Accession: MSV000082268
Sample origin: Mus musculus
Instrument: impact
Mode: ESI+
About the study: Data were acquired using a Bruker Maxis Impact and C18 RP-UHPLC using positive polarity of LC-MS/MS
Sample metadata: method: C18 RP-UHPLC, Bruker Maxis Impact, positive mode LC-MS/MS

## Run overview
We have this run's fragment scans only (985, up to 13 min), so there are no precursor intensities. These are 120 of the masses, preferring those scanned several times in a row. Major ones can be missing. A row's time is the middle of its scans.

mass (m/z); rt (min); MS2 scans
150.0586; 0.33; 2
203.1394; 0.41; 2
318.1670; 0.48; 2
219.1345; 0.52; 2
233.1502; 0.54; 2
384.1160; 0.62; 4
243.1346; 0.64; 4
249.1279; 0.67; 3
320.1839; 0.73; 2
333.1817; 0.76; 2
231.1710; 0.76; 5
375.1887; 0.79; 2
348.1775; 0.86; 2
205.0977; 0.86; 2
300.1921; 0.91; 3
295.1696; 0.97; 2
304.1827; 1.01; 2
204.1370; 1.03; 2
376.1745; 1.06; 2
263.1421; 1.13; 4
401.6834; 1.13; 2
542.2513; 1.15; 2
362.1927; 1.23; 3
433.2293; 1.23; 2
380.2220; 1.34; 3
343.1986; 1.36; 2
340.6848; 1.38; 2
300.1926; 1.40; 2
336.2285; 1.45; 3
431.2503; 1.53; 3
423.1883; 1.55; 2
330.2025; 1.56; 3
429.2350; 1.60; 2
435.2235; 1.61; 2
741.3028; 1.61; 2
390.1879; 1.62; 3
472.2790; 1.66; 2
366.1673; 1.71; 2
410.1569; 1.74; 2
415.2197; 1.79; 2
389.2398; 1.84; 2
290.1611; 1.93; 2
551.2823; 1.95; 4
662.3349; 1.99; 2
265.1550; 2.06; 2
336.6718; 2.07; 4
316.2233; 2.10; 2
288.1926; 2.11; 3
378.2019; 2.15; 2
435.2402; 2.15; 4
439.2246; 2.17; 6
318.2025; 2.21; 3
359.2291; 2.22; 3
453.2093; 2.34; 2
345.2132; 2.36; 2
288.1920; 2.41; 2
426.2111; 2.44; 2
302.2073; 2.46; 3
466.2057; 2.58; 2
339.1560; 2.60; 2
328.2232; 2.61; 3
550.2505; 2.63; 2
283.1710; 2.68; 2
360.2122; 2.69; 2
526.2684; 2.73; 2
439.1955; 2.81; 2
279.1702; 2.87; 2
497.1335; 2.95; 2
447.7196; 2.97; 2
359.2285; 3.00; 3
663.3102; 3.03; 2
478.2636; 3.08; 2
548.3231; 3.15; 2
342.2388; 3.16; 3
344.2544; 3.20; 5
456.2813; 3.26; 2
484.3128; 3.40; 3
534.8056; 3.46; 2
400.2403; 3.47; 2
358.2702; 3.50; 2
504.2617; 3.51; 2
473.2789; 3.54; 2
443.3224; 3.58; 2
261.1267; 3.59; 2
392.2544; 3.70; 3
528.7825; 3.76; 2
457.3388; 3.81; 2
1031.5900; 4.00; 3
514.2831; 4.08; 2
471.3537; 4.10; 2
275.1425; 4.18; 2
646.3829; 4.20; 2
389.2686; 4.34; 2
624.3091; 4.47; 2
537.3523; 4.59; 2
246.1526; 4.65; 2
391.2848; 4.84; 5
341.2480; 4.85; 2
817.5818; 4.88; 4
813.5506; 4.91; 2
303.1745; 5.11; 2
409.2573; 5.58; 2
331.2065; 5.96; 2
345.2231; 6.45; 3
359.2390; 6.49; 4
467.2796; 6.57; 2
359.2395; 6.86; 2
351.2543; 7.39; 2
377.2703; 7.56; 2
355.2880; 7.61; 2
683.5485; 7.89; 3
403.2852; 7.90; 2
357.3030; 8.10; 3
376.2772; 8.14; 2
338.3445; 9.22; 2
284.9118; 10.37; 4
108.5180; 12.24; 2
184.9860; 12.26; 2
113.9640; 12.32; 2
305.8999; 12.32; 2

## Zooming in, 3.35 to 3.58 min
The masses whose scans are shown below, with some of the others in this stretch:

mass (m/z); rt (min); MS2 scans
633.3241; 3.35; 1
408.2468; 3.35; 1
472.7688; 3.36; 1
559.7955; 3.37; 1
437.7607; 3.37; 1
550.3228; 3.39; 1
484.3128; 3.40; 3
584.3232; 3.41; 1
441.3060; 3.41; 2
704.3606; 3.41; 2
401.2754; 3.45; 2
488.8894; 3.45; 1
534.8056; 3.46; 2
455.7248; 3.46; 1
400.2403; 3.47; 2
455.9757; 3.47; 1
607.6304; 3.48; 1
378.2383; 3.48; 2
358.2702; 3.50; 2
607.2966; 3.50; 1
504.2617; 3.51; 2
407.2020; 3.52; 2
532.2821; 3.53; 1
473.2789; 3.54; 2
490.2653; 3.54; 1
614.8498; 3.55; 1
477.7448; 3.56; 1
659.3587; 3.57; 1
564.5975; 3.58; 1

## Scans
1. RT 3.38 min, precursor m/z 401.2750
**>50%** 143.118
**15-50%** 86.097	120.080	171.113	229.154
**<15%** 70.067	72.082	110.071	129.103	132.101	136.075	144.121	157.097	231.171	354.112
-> Likely formula C19H36N4O5 ([M+H]+, ion C19H37N4O5+).
Ranked candidates for C19H36N4O5 [M+H]+:
  CC(C)CC(NC(=O)C(NC(=O)C(CC(C)C)NC(=O)CN)C(C)C)C(=O)O (in silico): 0.07
  CCC(C)C(NC(=O)C(NC(=O)C(CC(C)C)NC(=O)CN)C(C)C)C(=O)O (in silico): 0.03
  none of these: 0.90
Assigned peaks:
  70.067: C4H8N+
  72.082: C4H10N+
  86.097: C5H12N+
  110.071: C5H8N3+
  132.101: C6H14NO2+
  143.118: C7H15N2O+
  157.097: C7H13N2O2+
  171.113: C8H15N2O2+
  229.154: C11H21N2O3+
  231.171: C11H23N2O3+

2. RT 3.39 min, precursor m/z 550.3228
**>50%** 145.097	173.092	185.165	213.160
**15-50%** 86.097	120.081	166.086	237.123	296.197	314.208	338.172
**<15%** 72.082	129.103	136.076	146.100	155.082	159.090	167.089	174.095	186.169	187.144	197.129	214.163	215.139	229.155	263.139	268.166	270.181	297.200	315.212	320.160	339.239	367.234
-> Likely formula C27H43N5O7 ([M+H]+, ion C27H44N5O7+).
Ranked candidates for C27H43N5O7 [M+H]+:
  CC(C)CC(NC(=O)C(N)C(C)C)C(=O)NC(C(=O)NC(C)C(=O)NC(Cc1ccccc1)C(=O)O)C(C)O (in silico): 0.14
  none of these: 0.86
Assigned peaks:
  72.082: C4H10N+
  86.097: C5H12N+
  145.097: C6H13N2O2+
  155.082: C7H11N2O2+
  159.090: C10H11N2+
  166.086: C9H12NO2+
  173.092: C7H13N2O3+
  185.165: C10H21N2O+
  187.144: C9H19N2O2+
  197.129: C10H17N2O2+
  213.160: C11H21N2O2+
  215.139: C10H19N2O3+
  229.155: C11H21N2O3+
  237.123: C12H17N2O3+
  263.139: C14H19N2O3+
  268.166: C13H22N3O3+
  270.181: C13H24N3O3+

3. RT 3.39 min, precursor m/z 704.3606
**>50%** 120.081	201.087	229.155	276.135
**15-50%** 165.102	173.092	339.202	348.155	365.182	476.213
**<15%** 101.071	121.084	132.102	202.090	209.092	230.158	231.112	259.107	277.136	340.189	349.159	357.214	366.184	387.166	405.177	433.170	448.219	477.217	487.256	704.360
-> Likely formula C33H49N7O10 ([M+H]+, ion C33H50N7O10+). Class: Polypeptides.
Assigned peaks:
  101.071: C4H9N2O+
  132.102: C6H14NO2+
  165.102: C9H13N2O+
  173.092: C7H13N2O3+
  209.092: C10H13N2O3+
  229.155: C11H21N2O3+
  231.112: C13H15N2O2+
  259.107: C14H15N2O3+
  276.135: C14H18N3O3+
  704.360: precursor

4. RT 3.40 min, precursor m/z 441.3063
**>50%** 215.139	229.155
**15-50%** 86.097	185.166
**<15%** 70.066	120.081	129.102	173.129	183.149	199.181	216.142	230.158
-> Likely formula C22H40N4O5 ([M+H]+, ion C22H41N4O5+).
Assigned peaks:
  70.066: C4H8N+
  86.097: C5H12N+
  173.129: C8H17N2O2+
  183.149: C10H19N2O+
  185.166: C10H21N2O+
  199.181: C11H23N2O+
  215.139: C10H19N2O3+
  229.155: C11H21N2O3+

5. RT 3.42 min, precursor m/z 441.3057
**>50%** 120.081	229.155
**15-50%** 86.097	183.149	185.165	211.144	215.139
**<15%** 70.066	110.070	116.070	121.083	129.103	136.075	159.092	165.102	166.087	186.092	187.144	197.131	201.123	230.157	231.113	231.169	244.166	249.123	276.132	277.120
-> Likely formula C22H40N4O5 ([M+H]+, ion C22H41N4O5+).
Assigned peaks:
  70.066: C4H8N+
  86.097: C5H12N+
  110.070: C5H8N3+
  116.070: C5H10NO2+
  159.092: C10H11N2+
  165.102: C9H13N2O+
  166.087: C9H12NO2+
  183.149: C10H19N2O+
  185.165: C10H21N2O+
  186.092: C12H12NO+
  187.144: C9H19N2O2+
  201.123: C9H17N2O3+
  211.144: C11H19N2O2+
  215.139: C10H19N2O3+
  229.155: C11H21N2O3+
  231.113: C13H15N2O2+
  231.169: C11H23N2O3+
  244.166: C11H22N3O3+

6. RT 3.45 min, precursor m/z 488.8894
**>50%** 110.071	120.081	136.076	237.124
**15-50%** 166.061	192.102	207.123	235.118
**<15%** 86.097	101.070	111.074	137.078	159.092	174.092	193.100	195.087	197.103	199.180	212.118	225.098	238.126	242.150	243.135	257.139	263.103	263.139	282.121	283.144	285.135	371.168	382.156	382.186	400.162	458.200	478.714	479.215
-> Low-mass fragments fit 101.070 C4H9N2O+, 86.097 C5H12N+.

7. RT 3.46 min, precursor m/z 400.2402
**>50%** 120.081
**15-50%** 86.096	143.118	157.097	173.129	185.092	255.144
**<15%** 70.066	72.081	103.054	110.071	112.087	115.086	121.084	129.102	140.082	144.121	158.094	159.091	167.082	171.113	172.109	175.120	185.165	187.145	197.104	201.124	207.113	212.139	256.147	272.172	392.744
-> Low-mass fragments fit 115.086 C5H11N2O+, 86.096 C5H12N+, 72.081 C4H10N+, 70.066 C4H8N+. Often a marker: 86.096 (leucine or isoleucine immonium); isomers are possible.

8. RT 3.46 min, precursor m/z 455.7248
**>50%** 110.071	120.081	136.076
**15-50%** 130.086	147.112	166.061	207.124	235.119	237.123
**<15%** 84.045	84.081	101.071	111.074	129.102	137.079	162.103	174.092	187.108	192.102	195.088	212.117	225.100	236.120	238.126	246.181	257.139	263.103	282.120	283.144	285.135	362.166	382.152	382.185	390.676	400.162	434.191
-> Low-mass fragments fit 101.071 C4H9N2O+, 84.081 C5H10N+.

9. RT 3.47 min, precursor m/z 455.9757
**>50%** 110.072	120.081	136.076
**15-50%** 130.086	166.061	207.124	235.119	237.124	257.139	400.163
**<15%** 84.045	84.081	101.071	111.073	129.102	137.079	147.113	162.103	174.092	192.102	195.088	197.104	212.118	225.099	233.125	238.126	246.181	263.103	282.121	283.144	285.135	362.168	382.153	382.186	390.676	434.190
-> Low-mass fragments fit 101.071 C4H9N2O+, 84.081 C5H10N+.

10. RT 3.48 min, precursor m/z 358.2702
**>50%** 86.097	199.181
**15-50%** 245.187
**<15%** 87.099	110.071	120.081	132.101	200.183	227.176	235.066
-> Likely formula C18H35N3O4 ([M+H]+, ion C18H36N3O4+).
Ranked candidates for C18H35N3O4 [M+H]+:
  Leu-leu-leu, CC(C)CC(N)C(=O)NC(CC(C)C)C(=O)NC(CC(C)C)C(=O)O: 0.15
  Ile-Ile-Ile, CCC(C)C(N)C(=O)NC(C(=O)NC(C(=O)O)C(C)CC)C(C)CC: 0.04
  none of these: 0.81
Assigned peaks:
  86.097: C5H12N+
  110.071: C5H8N3+
  132.101: C6H14NO2+
  199.181: C11H23N2O+
  227.176: C12H23N2O2+
  245.187: C12H25N2O3+

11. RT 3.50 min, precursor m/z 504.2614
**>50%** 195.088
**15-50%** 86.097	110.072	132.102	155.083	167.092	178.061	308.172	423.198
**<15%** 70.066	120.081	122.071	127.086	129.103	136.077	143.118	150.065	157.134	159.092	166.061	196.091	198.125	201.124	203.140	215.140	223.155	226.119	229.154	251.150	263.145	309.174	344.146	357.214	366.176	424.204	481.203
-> Low-mass fragments fit 86.097 C5H12N+, 70.066 C4H8N+. Often a marker: 86.097 (leucine or isoleucine immonium); isomers are possible.

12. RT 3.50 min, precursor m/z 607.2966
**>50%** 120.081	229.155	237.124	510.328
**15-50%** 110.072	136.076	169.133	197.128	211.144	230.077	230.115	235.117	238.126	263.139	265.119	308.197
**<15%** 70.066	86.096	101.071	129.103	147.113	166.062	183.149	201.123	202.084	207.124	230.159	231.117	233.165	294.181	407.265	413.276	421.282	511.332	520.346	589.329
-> Low-mass fragments fit 101.071 C4H9N2O+, 86.096 C5H12N+, 70.066 C4H8N+.

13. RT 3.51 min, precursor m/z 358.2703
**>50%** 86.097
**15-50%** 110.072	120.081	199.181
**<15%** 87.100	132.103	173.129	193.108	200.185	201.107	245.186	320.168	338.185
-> Likely formula C18H35N3O4 ([M+H]+, ion C18H36N3O4+).
Assigned peaks:
  86.097: C5H12N+
  110.072: C5H8N3+
  132.103: C6H14NO2+
  173.129: C8H17N2O2+
  199.181: C11H23N2O+
  245.186: C12H25N2O3+

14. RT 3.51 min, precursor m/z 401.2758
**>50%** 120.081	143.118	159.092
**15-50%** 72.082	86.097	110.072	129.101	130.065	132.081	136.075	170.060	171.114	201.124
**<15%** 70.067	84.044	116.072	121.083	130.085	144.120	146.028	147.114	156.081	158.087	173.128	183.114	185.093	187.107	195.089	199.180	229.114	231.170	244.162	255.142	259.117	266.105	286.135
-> Likely formula C19H36N4O5 ([M+H]+, ion C19H37N4O5+).
Ranked candidates for C19H36N4O5 [M+H]+:
  CC(C)CC(NC(=O)C(NC(=O)C(CC(C)C)NC(=O)CN)C(C)C)C(=O)O (in silico): 0.07
  CCC(C)C(NC(=O)C(NC(=O)C(CC(C)C)NC(=O)CN)C(C)C)C(=O)O (in silico): 0.03
  none of these: 0.90
Assigned peaks:
  70.067: C4H8N+
  72.082: C4H10N+
  84.044: C4H6NO+
  86.097: C5H12N+
  110.072: C5H8N3+
  116.072: C5H10NO2+
  130.065: C9H8N+
  132.081: C9H10N+
  143.118: C7H15N2O+
  147.114: C6H15N2O2+
  156.081: C11H10N+
  159.092: C10H11N2+
  170.060: C11H8NO+
  171.114: C8H15N2O2+
  173.128: C8H17N2O2+
  183.114: C9H15N2O2+
  185.093: C8H13N2O3+
  187.107: C8H15N2O3+
  195.089: C8H11N4O2+
  199.180: C11H23N2O+
  201.124: C9H17N2O3+
  231.170: C11H23N2O3+

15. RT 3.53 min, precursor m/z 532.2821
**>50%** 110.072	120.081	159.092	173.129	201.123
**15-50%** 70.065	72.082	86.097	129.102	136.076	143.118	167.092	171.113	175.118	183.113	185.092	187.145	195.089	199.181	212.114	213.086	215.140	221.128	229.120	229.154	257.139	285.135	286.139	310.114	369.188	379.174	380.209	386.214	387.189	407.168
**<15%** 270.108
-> Likely formula C26H37N5O7 ([M+H]+, ion C26H38N5O7+). A better scan would help confirm this.
Assigned peaks:
  70.065: C4H8N+
  72.082: C4H10N+
  86.097: C5H12N+
  110.072: C5H8N3+
  143.118: C7H15N2O+
  159.092: C10H11N2+
  171.113: C8H15N2O2+
  173.129: C8H17N2O2+
  175.118: C6H15N4O2+
  183.113: C9H15N2O2+
  185.092: C8H13N2O3+
  187.145: C9H19N2O2+
  199.181: C11H23N2O+
  201.123: C9H17N2O3+
  213.086: C9H13N2O4+
  215.140: C10H19N2O3+
  221.128: C12H17N2O2+
  229.154: C11H21N2O3+
  270.108: C11H16N3O5+
  310.114: C12H16N5O5+
  369.188: C19H29O7+
  379.174: C20H27O7+
  386.214: C19H32NO7+

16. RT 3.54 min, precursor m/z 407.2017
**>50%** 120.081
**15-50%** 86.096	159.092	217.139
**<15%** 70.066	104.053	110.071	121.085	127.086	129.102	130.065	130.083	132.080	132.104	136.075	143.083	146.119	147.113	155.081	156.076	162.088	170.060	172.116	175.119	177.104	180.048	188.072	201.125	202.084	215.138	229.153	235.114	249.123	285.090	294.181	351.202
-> Low-mass fragments fit 86.096 C5H12N+, 70.066 C4H8N+. Often a marker: 86.096 (leucine or isoleucine immonium); isomers are possible. Ranked ion formulas (unconfirmed): C21H31N2O4S+, score 0.16.

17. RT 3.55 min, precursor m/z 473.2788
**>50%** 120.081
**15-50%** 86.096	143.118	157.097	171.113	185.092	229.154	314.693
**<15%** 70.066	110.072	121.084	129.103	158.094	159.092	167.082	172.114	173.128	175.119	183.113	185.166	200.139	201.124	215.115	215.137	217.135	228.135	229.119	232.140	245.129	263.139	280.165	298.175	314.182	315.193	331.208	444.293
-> Likely formula C22H40N4O5S ([M+H]+, ion C22H41N4O5S+). A better scan would help confirm this.
Assigned peaks:
  70.066: C4H8N+
  86.096: C5H12N+
  110.072: C5H8N3+
  143.118: C7H15N2O+
  157.097: C7H13N2O2+
  158.094: C6H12N3O2+
  159.092: C10H11N2+
  167.082: C8H11N2O2+
  171.113: C8H15N2O2+
  173.128: C8H17N2O2+
  175.119: C6H15N4O2+
  183.113: C9H15N2O2+
  185.092: C8H13N2O3+
  185.166: C10H21N2O+
  200.139: C9H18N3O2+
  201.124: C9H17N2O3+
  215.115: C8H15N4O3+
  215.137: C10H19N2O3+
  228.135: C10H18N3O3+
  229.119: C10H17N2O4+
  229.154: C11H21N2O3+
  232.140: C11H22NO2S+
  245.129: C14H17N2O2+
  263.139: C14H19N2O3+
  280.165: C14H22N3O3+
  298.175: C14H24N3O4+

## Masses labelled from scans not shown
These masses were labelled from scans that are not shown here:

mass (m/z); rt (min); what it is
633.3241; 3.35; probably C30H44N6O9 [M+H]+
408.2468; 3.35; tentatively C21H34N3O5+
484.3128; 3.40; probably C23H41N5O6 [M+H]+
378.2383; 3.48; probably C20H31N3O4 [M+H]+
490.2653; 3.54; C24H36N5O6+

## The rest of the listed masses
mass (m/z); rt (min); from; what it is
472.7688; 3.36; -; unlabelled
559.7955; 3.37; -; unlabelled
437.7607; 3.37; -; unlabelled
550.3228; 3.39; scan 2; probably C27H43N5O7 [M+H]+
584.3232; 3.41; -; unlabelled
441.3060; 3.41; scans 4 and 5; probably C22H40N4O5 [M+H]+
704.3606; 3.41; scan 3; probably C33H49N7O10 [M+H]+
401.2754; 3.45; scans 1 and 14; probably C19H36N4O5 [M+H]+
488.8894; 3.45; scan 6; unlabelled
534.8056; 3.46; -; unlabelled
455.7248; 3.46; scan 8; unlabelled
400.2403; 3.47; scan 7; unlabelled
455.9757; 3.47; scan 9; unlabelled
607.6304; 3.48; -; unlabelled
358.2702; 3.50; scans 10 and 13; probably C18H35N3O4 [M+H]+
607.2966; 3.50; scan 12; unlabelled
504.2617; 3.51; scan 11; unlabelled
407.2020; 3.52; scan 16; unlabelled
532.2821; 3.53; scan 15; probably C26H37N5O7 [M+H]+
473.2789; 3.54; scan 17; probably C22H40N4O5S [M+H]+
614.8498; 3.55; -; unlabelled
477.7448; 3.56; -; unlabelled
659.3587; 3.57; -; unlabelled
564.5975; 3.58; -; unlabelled